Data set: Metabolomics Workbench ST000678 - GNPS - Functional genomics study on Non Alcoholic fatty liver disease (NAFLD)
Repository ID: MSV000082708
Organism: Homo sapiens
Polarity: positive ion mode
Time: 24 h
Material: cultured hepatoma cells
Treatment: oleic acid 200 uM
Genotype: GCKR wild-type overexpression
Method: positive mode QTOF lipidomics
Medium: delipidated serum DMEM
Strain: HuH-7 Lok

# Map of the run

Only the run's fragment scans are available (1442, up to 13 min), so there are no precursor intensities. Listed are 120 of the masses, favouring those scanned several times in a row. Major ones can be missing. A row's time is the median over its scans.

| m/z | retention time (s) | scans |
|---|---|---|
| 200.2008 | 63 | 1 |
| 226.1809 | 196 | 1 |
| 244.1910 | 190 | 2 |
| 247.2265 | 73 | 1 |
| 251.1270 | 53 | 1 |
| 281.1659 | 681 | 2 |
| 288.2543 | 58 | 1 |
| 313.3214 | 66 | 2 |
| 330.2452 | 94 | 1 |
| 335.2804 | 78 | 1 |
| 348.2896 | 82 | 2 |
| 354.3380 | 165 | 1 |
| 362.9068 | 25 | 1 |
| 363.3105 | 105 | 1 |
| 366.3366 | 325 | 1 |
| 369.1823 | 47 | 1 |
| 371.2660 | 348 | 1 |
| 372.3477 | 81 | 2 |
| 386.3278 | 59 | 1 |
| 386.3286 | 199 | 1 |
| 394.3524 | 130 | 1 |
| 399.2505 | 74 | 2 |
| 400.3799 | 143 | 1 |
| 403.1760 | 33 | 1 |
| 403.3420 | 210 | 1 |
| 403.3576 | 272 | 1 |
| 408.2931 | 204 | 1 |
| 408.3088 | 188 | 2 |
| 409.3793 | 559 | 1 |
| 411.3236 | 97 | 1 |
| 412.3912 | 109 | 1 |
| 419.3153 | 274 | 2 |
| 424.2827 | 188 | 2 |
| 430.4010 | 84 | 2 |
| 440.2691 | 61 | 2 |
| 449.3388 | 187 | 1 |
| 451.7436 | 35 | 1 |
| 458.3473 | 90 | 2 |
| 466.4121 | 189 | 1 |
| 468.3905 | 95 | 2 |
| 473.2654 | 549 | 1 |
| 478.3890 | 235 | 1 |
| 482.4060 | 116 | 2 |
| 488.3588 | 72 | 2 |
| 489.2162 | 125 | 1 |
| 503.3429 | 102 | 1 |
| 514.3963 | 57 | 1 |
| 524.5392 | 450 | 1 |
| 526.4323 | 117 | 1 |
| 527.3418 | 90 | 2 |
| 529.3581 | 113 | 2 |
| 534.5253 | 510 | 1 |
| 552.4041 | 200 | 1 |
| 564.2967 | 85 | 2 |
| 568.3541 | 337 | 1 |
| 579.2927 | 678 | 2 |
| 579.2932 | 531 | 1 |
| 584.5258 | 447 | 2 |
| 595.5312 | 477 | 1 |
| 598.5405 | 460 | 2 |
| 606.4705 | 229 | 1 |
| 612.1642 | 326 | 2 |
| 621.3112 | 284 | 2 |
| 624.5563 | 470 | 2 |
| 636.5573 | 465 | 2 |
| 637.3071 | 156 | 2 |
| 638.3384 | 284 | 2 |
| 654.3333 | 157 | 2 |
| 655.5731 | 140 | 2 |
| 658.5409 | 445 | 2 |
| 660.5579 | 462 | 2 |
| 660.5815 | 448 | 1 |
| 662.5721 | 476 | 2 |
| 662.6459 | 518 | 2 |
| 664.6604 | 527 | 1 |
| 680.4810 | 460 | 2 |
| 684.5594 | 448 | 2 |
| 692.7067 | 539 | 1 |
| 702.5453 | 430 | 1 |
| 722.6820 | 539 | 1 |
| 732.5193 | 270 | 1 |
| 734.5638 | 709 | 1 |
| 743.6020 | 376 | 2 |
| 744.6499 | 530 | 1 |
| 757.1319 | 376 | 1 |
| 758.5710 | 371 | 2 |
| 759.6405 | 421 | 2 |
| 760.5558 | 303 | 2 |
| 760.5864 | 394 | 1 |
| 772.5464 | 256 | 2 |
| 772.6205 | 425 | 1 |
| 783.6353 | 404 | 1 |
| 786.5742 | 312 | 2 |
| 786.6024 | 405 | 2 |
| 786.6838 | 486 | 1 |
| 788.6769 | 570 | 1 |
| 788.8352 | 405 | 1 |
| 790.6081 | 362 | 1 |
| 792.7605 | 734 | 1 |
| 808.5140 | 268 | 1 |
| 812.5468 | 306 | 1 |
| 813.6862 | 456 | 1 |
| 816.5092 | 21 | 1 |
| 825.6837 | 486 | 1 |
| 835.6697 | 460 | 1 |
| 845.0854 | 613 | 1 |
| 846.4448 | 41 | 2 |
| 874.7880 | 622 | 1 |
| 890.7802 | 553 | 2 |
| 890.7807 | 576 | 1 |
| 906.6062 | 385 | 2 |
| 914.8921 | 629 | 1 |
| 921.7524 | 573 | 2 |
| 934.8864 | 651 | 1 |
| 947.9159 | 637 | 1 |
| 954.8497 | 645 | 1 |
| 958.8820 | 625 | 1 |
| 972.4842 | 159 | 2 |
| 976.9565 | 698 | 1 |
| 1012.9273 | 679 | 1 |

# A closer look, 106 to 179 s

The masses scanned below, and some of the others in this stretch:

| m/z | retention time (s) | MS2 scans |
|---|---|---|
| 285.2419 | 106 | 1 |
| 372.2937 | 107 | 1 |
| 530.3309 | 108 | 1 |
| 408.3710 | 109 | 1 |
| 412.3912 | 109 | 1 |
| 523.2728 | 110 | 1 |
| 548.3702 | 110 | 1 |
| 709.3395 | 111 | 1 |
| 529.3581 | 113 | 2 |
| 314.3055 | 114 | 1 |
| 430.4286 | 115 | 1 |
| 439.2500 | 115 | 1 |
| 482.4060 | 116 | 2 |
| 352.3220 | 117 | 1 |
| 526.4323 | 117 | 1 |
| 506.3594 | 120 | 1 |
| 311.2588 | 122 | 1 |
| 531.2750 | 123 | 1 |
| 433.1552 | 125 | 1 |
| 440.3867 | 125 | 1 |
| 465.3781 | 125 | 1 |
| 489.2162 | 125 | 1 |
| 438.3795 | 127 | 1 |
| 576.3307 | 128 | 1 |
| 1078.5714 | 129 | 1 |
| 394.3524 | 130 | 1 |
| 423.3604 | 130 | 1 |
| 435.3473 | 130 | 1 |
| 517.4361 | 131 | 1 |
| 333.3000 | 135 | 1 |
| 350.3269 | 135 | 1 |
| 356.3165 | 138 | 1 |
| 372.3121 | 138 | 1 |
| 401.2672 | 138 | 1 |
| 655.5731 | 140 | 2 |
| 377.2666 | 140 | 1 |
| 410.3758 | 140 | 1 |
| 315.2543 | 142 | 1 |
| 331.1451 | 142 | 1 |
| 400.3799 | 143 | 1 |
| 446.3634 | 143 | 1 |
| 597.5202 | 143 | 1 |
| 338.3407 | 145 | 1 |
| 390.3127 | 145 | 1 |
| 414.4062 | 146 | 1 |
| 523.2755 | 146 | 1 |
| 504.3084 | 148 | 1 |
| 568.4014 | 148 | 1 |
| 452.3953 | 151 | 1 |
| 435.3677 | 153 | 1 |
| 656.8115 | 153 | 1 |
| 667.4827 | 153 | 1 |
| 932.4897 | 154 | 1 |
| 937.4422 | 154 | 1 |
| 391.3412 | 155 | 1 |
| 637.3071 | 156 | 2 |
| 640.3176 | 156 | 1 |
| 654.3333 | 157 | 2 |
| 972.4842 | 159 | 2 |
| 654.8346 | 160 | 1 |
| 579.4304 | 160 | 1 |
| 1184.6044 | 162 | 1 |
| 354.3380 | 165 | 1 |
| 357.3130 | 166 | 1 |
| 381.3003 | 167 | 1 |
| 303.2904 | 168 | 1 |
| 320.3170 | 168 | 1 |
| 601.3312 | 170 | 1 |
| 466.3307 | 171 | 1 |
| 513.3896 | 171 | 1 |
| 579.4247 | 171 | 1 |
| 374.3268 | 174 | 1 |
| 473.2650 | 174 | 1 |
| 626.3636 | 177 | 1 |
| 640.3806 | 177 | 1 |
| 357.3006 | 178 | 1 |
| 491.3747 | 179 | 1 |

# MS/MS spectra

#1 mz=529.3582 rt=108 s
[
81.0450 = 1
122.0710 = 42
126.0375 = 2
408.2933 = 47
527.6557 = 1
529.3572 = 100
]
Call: C30H49N4O2S+; most likely C30H49N4O2S as [M]+. No structure assigned. Confidence 0.88.
Chance of each structure for C30H49N4O2S [M]+:
- CCCCCCCCC=CCCCCCCCC(=O)OCCc1sc[n+](Cc2cnc(C)nc2N)c1C (in silico): 0.14
- something else: 0.86
Fragment ions:
- 122.0710 C6H8N3+
- 126.0375 C6H8NS+
- 408.2933 C24H42NO2S+
- 529.3572 C30H49N4O2S+ (precursor)

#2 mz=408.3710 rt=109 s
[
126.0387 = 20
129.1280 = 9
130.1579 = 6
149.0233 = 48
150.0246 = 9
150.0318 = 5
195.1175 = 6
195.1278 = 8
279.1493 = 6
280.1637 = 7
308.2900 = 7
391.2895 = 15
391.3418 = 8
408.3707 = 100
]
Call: By mass alone: 129.1280 C8H17O+.

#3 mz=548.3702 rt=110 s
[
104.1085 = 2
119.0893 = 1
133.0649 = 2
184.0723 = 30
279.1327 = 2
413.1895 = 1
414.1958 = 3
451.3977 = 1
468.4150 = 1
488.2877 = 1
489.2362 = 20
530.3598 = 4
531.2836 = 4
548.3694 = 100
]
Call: Best ion formula, uncertain: C28H55NO7P+. This scan alone may not settle the call. Confidence 0.59.
Fragment ions:
- 133.0649 C9H9O+
- 184.0723 C5H15NO4P+
- 530.3598 C28H53NO6P+
- 548.3694 C28H55NO7P+ (precursor)

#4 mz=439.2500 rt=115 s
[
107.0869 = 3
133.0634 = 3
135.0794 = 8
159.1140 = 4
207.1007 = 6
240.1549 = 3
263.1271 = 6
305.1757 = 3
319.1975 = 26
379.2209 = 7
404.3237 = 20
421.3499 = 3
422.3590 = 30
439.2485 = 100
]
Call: Unassigned.

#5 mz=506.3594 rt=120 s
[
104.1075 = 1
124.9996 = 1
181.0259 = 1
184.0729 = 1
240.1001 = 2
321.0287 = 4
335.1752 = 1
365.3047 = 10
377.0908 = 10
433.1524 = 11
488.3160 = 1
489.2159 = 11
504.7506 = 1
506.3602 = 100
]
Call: Best ion formula, uncertain: C26H53NO6P+.

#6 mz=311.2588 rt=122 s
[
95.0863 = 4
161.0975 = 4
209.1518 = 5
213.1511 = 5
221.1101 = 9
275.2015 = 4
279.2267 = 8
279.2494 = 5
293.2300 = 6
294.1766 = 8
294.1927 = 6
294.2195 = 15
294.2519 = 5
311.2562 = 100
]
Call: Best ion formula, uncertain: C19H35O3+.

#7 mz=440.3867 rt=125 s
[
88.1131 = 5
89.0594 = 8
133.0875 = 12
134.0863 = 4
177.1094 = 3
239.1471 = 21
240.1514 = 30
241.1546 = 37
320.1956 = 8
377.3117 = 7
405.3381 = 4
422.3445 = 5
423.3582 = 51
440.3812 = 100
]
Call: Best ion formula, uncertain: C23H52NO6+. What was isolated is the M+2 isotope of that ion.

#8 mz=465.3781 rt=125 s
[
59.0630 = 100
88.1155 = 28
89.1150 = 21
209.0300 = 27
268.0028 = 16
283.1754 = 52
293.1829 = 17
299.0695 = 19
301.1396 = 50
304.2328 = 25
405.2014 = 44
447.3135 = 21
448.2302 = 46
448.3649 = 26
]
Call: Best ion formula, uncertain: C25H53O7+. This ion alone may not settle the call.

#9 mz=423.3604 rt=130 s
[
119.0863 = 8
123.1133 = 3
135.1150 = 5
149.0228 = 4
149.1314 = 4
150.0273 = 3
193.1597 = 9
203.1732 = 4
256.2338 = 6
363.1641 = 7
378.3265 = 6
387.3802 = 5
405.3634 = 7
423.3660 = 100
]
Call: By mass alone: 119.0863 C9H11+.

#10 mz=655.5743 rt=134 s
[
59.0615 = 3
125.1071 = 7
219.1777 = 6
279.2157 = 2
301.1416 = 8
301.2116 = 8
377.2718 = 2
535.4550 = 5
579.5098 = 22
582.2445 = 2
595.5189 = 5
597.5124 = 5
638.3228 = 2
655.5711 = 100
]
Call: By mass alone: 125.1071 C7H13N2+.

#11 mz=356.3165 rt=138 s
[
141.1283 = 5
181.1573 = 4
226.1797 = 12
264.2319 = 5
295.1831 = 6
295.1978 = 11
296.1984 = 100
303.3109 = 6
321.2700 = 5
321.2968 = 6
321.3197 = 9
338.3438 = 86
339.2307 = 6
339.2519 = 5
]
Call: Best ion formula, uncertain: C21H42NO3+.

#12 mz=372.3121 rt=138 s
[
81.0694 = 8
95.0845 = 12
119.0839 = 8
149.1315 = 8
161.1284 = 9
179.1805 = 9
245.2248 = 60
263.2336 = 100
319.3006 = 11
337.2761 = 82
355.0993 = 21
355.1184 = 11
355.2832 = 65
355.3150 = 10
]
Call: By mass alone: 161.1284 C7H17N2O2+, 149.1315 C11H17+, 95.0845 C7H11+, 81.0694 C6H9+.

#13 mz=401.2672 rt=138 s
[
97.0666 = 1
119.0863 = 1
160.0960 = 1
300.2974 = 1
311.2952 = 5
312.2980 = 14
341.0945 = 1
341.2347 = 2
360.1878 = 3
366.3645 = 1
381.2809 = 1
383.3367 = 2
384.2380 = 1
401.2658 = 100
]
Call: Best ion formula, uncertain: C23H38NaO4+. This ion alone may not settle the call.

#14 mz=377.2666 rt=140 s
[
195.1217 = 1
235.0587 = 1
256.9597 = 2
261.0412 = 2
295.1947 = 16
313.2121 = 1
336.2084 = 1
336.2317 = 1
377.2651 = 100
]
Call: Ion formula C21H38NaO4+; adduct and structure open. This ion alone may not settle the call.

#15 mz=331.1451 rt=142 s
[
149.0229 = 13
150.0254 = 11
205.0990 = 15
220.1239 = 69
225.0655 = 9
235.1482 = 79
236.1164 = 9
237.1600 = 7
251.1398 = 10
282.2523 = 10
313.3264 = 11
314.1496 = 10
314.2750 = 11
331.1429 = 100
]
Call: Ranked ion formulas (unconfirmed): C18H20FN2O3+, score 0.17.

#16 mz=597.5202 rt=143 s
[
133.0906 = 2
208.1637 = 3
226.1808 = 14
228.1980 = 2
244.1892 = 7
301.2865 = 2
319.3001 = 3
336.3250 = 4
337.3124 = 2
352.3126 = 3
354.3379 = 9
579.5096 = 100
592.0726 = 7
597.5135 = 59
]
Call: Ranked ion formulas (unconfirmed): C35H69N2O5+, score 0.96. The first would be C35H68N2O5 as [M+H]+. If C35H69N2O5+: fragments: 579.5096 C35H67N2O4+, 354.3379 C22H44NO2+, 244.1892 C13H26NO3+, 226.1808 C13H24NO2+. Losses from the precursor: H2O to 579.5096.

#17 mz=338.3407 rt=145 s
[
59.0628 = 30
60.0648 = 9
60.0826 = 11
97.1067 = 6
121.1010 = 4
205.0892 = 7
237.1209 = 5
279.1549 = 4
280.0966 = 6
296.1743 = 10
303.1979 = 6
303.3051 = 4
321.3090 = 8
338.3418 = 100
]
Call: By mass alone: 121.1010 C9H13+.

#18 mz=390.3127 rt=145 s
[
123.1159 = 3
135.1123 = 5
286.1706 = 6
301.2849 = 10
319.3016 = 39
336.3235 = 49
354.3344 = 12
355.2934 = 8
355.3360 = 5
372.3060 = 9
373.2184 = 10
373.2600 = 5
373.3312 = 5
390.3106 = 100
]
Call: Losses from the precursor: HCl to 354.3344. By mass alone: 135.1123 C5H15N2O2+, 123.1159 C9H15+.

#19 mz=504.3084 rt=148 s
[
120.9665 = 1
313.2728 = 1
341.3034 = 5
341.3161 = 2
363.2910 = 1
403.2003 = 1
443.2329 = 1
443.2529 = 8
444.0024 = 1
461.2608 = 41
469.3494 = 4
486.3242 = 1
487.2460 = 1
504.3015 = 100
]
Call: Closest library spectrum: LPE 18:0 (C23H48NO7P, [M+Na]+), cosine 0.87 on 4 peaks; too weak to name it. Ranked ion formulas (unconfirmed): C23H48NNaO7P+, score 0.27.

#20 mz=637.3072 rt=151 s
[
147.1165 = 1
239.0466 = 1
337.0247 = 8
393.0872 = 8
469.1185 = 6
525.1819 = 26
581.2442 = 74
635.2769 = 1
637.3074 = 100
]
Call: Best ion formula, uncertain: C33H51O8P2+. This ion alone may not settle the call. Confidence 0.76.
Fragment ions:
- 393.0872 C15H23O8P2+
- 469.1185 C21H27O8P2+
- 525.1819 C25H35O8P2+
- 581.2442 C29H43O8P2+
- 637.3074 C33H51O8P2+ (precursor)

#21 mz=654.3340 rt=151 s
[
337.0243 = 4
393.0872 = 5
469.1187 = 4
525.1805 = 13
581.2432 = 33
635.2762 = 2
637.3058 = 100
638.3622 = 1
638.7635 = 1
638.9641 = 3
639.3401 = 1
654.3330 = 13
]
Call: [M+NH4]+ of C33H50O8P2; best candidate, uncertain: CC(C)(C)c1ccc(OP2(=O)OCC3(CO2)COP(=O)(Oc2ccc(C(C)(C)C)cc2C(C)(C)C)OC3)c(C(C)(C)C)c1. Confidence 0.63.
Chance of each structure for C33H50O8P2 [M+NH4]+:
- CC(C)(C)c1ccc(OP2(=O)OCC3(CO2)COP(=O)(Oc2ccc(C(C)(C)C)cc2C(C)(C)C)OC3)c(C(C)(C)C)c1: 0.63
- something else: 0.37
Fragment ions:
- 393.0872 C15H23O8P2+
- 525.1805 C25H35O8P2+
- 581.2432 C29H43O8P2+
- 637.3058 C33H51O8P2+
- 654.3330 C33H54NO8P2+ (precursor)

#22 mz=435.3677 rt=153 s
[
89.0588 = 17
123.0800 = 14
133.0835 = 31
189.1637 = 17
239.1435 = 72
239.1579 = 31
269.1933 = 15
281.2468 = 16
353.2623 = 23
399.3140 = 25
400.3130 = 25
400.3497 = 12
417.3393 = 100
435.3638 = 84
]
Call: By mass alone: 89.0588 C4H9O2+.

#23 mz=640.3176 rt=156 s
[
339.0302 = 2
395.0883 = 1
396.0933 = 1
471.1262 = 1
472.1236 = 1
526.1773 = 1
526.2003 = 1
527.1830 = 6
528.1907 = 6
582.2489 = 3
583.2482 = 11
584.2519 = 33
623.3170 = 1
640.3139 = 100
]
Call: Ranked ion formulas (unconfirmed): C28H50NO15+, score 0.64. If C28H50NO15+: assigned product ions: 584.2519 C24H42NO15+, 528.1907 C20H34NO15+. Losses from the precursor: C4H8 to 584.2519.

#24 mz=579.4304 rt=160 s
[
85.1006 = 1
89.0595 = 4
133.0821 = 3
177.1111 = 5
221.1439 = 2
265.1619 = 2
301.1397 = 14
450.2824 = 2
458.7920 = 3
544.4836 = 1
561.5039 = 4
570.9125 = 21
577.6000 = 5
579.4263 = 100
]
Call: By mass alone: 89.0595 C4H9O2+, 85.1006 C6H13+.

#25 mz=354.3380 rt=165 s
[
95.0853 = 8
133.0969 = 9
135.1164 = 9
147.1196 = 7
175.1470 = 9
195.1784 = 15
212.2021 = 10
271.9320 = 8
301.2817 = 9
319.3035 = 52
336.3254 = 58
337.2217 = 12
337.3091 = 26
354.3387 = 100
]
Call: Best ion formula, uncertain: C22H44NO2+. This spectrum alone may not be enough to confirm it.

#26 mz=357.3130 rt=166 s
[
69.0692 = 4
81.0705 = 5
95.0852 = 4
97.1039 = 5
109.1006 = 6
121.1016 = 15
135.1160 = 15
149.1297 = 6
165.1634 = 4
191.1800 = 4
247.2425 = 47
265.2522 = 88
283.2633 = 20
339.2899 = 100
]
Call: By mass alone: 135.1160 C10H15+, 121.1016 C9H13+, 109.1006 C8H13+.

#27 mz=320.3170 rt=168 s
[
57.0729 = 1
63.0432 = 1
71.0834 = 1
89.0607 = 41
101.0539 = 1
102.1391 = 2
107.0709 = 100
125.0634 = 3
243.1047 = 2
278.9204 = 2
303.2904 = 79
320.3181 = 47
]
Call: Tentatively 2-(2-tetradecoxyethoxy)ethanol, CCCCCCCCCCCCCCOCCOCCO or a related isomer (C18H38O3, [M+NH4]+). Confidence 0.62.
Fragment ions:
- 107.0709 C4H11O3+
- 303.2904 C18H39O3+
- 320.3181 C18H42NO3+ (precursor)

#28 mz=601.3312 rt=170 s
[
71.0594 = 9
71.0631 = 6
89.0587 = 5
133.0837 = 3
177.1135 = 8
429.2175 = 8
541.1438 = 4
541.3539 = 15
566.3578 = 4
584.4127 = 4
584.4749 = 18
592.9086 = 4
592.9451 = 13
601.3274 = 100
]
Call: By mass alone: 89.0587 C4H9O2+, 71.0594 C3H7N2+.

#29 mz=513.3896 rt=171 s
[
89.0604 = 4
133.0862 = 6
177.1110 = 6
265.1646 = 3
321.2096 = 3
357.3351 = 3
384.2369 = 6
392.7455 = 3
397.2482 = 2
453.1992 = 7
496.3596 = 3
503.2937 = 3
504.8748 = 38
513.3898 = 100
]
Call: By mass alone: 133.0862 C6H13O3+, 89.0604 C4H9O2+.

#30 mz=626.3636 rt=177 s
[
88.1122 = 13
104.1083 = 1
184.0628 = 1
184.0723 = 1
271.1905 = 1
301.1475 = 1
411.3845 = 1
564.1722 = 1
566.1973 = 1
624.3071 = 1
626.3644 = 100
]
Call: Ranked ion formulas (unconfirmed): C27H58NNaO11P+, score 0.12. By mass alone: 88.1122 C5H14N+.

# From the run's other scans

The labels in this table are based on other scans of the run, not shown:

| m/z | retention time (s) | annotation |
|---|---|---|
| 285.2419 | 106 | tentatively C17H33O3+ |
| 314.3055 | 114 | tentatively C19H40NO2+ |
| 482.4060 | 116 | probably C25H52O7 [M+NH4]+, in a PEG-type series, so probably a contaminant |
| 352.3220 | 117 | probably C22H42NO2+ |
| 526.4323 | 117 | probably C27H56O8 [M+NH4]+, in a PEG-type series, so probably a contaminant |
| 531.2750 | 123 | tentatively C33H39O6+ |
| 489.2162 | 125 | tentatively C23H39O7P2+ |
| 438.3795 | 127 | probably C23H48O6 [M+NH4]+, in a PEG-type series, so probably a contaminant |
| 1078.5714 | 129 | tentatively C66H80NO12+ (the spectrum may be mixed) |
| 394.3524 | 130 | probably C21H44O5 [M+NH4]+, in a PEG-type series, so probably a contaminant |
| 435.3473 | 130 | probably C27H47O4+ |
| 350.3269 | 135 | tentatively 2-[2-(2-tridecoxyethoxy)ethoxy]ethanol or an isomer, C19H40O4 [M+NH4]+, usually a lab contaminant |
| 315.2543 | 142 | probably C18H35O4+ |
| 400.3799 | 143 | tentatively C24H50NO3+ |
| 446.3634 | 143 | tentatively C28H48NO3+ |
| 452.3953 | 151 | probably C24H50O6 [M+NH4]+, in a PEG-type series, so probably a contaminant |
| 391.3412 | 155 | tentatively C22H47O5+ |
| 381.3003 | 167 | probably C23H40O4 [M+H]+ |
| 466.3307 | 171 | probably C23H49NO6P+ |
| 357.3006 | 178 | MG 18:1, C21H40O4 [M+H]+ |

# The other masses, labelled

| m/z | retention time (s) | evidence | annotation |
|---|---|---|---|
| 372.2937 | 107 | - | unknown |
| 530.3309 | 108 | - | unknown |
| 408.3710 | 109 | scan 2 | unknown |
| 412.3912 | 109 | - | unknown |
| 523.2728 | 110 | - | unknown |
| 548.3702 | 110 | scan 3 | tentatively C28H55NO7P+ |
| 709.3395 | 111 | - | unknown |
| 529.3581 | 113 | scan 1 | probably C30H49N4O2S [M]+ |
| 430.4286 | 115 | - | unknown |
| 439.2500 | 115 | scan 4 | unknown |
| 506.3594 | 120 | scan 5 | tentatively C26H53NO6P+ |
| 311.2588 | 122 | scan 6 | tentatively C19H35O3+ |
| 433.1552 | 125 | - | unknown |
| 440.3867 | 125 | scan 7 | perhaps an isotope peak of C23H52NO6+ |
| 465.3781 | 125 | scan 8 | tentatively C25H53O7+ |
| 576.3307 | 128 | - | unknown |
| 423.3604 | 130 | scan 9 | unknown |
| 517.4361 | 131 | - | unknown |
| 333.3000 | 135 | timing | probably [M+H]+ of the molecule that gives 350.3269 (tentatively 2-[2-(2-tridecoxyethoxy)ethoxy]ethanol or an isomer), usually a lab contaminant |
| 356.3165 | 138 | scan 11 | tentatively C21H42NO3+ |
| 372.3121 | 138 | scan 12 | unknown |
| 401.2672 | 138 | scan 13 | tentatively C23H38NaO4+ |
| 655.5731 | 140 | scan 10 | unknown |
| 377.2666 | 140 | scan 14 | probably C21H38NaO4+ |
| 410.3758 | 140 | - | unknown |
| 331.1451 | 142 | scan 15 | unknown |
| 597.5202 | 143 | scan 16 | unknown |
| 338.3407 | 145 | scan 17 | unknown |
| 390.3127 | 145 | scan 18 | unknown |
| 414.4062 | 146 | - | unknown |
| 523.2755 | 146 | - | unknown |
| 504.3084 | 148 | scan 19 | unknown |
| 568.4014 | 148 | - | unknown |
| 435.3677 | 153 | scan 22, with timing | probably [M+H]+ of the molecule that gives 452.3953 (C24H50O6), in a PEG-type series, so probably a contaminant |
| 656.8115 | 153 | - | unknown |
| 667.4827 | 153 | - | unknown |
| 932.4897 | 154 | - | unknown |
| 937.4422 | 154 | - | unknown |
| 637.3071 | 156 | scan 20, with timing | probably [M+H]+ of the molecule that gives 654.3333 (C33H50O8P2), usually a lab contaminant |
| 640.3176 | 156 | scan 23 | unknown |
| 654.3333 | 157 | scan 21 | tentatively CC(C)(C)c1ccc(OP2(=O)OCC3(CO2)COP(=O)(Oc2ccc(C(C)(C)C)cc2C(C)(C)C)OC3)c(C(C)(C)C)c1, C33H50O8P2 [M+NH4]+, usually a lab contaminant |
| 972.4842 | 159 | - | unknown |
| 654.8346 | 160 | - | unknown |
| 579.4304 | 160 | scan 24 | unknown |
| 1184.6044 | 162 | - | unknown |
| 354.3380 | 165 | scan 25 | tentatively C22H44NO2+ |
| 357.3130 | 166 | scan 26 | unknown |
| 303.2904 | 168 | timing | probably [M+H]+ of the molecule that gives 320.3170 (tentatively 2-(2-tetradecoxyethoxy)ethanol or an isomer), usually a lab contaminant |
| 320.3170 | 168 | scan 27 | tentatively 2-(2-tetradecoxyethoxy)ethanol or an isomer, C18H38O3 [M+NH4]+, usually a lab contaminant |
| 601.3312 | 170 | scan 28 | unknown |
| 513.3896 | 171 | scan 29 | unknown |
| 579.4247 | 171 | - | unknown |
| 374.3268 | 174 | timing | probably [M+NH4]+ of the molecule that gives 357.3006 (MG 18:1) |
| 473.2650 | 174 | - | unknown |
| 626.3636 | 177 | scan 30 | unknown |
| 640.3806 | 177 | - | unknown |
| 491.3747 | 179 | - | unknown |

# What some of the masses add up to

- At 135 s, 2 masses probably come from one molecule, tentatively 2-[2-(2-tridecoxyethoxy)ethoxy]ethanol or an isomer (C19H40O4), usually a lab contaminant: 350.3269 [M+NH4]+ and 333.3000 [M+H]+.
- At 151 s, 2 masses probably come from one molecule, C24H50O6, in a PEG-type series, so probably a contaminant: 452.3953 [M+NH4]+ and 435.3677 [M+H]+.
- At 157 s, 2 masses probably come from one molecule, tentatively CC(C)(C)c1ccc(OP2(=O)OCC3(CO2)COP(=O)(Oc2ccc(C(C)(C)C)cc2C(C)(C)C)OC3)c(C(C)(C)C)c1 (C33H50O8P2), usually a lab contaminant: 654.3333 [M+NH4]+ and 637.3071 [M+H]+.
- At 168 s, 2 masses probably come from one molecule, tentatively 2-(2-tetradecoxyethoxy)ethanol or an isomer (C18H38O3), usually a lab contaminant: 320.3170 [M+NH4]+ and 303.2904 [M+H]+.
- At 178 s, 2 masses probably come from one molecule, MG 18:1 (C21H40O4): 357.3006 [M+H]+ and 374.3268 [M+NH4]+.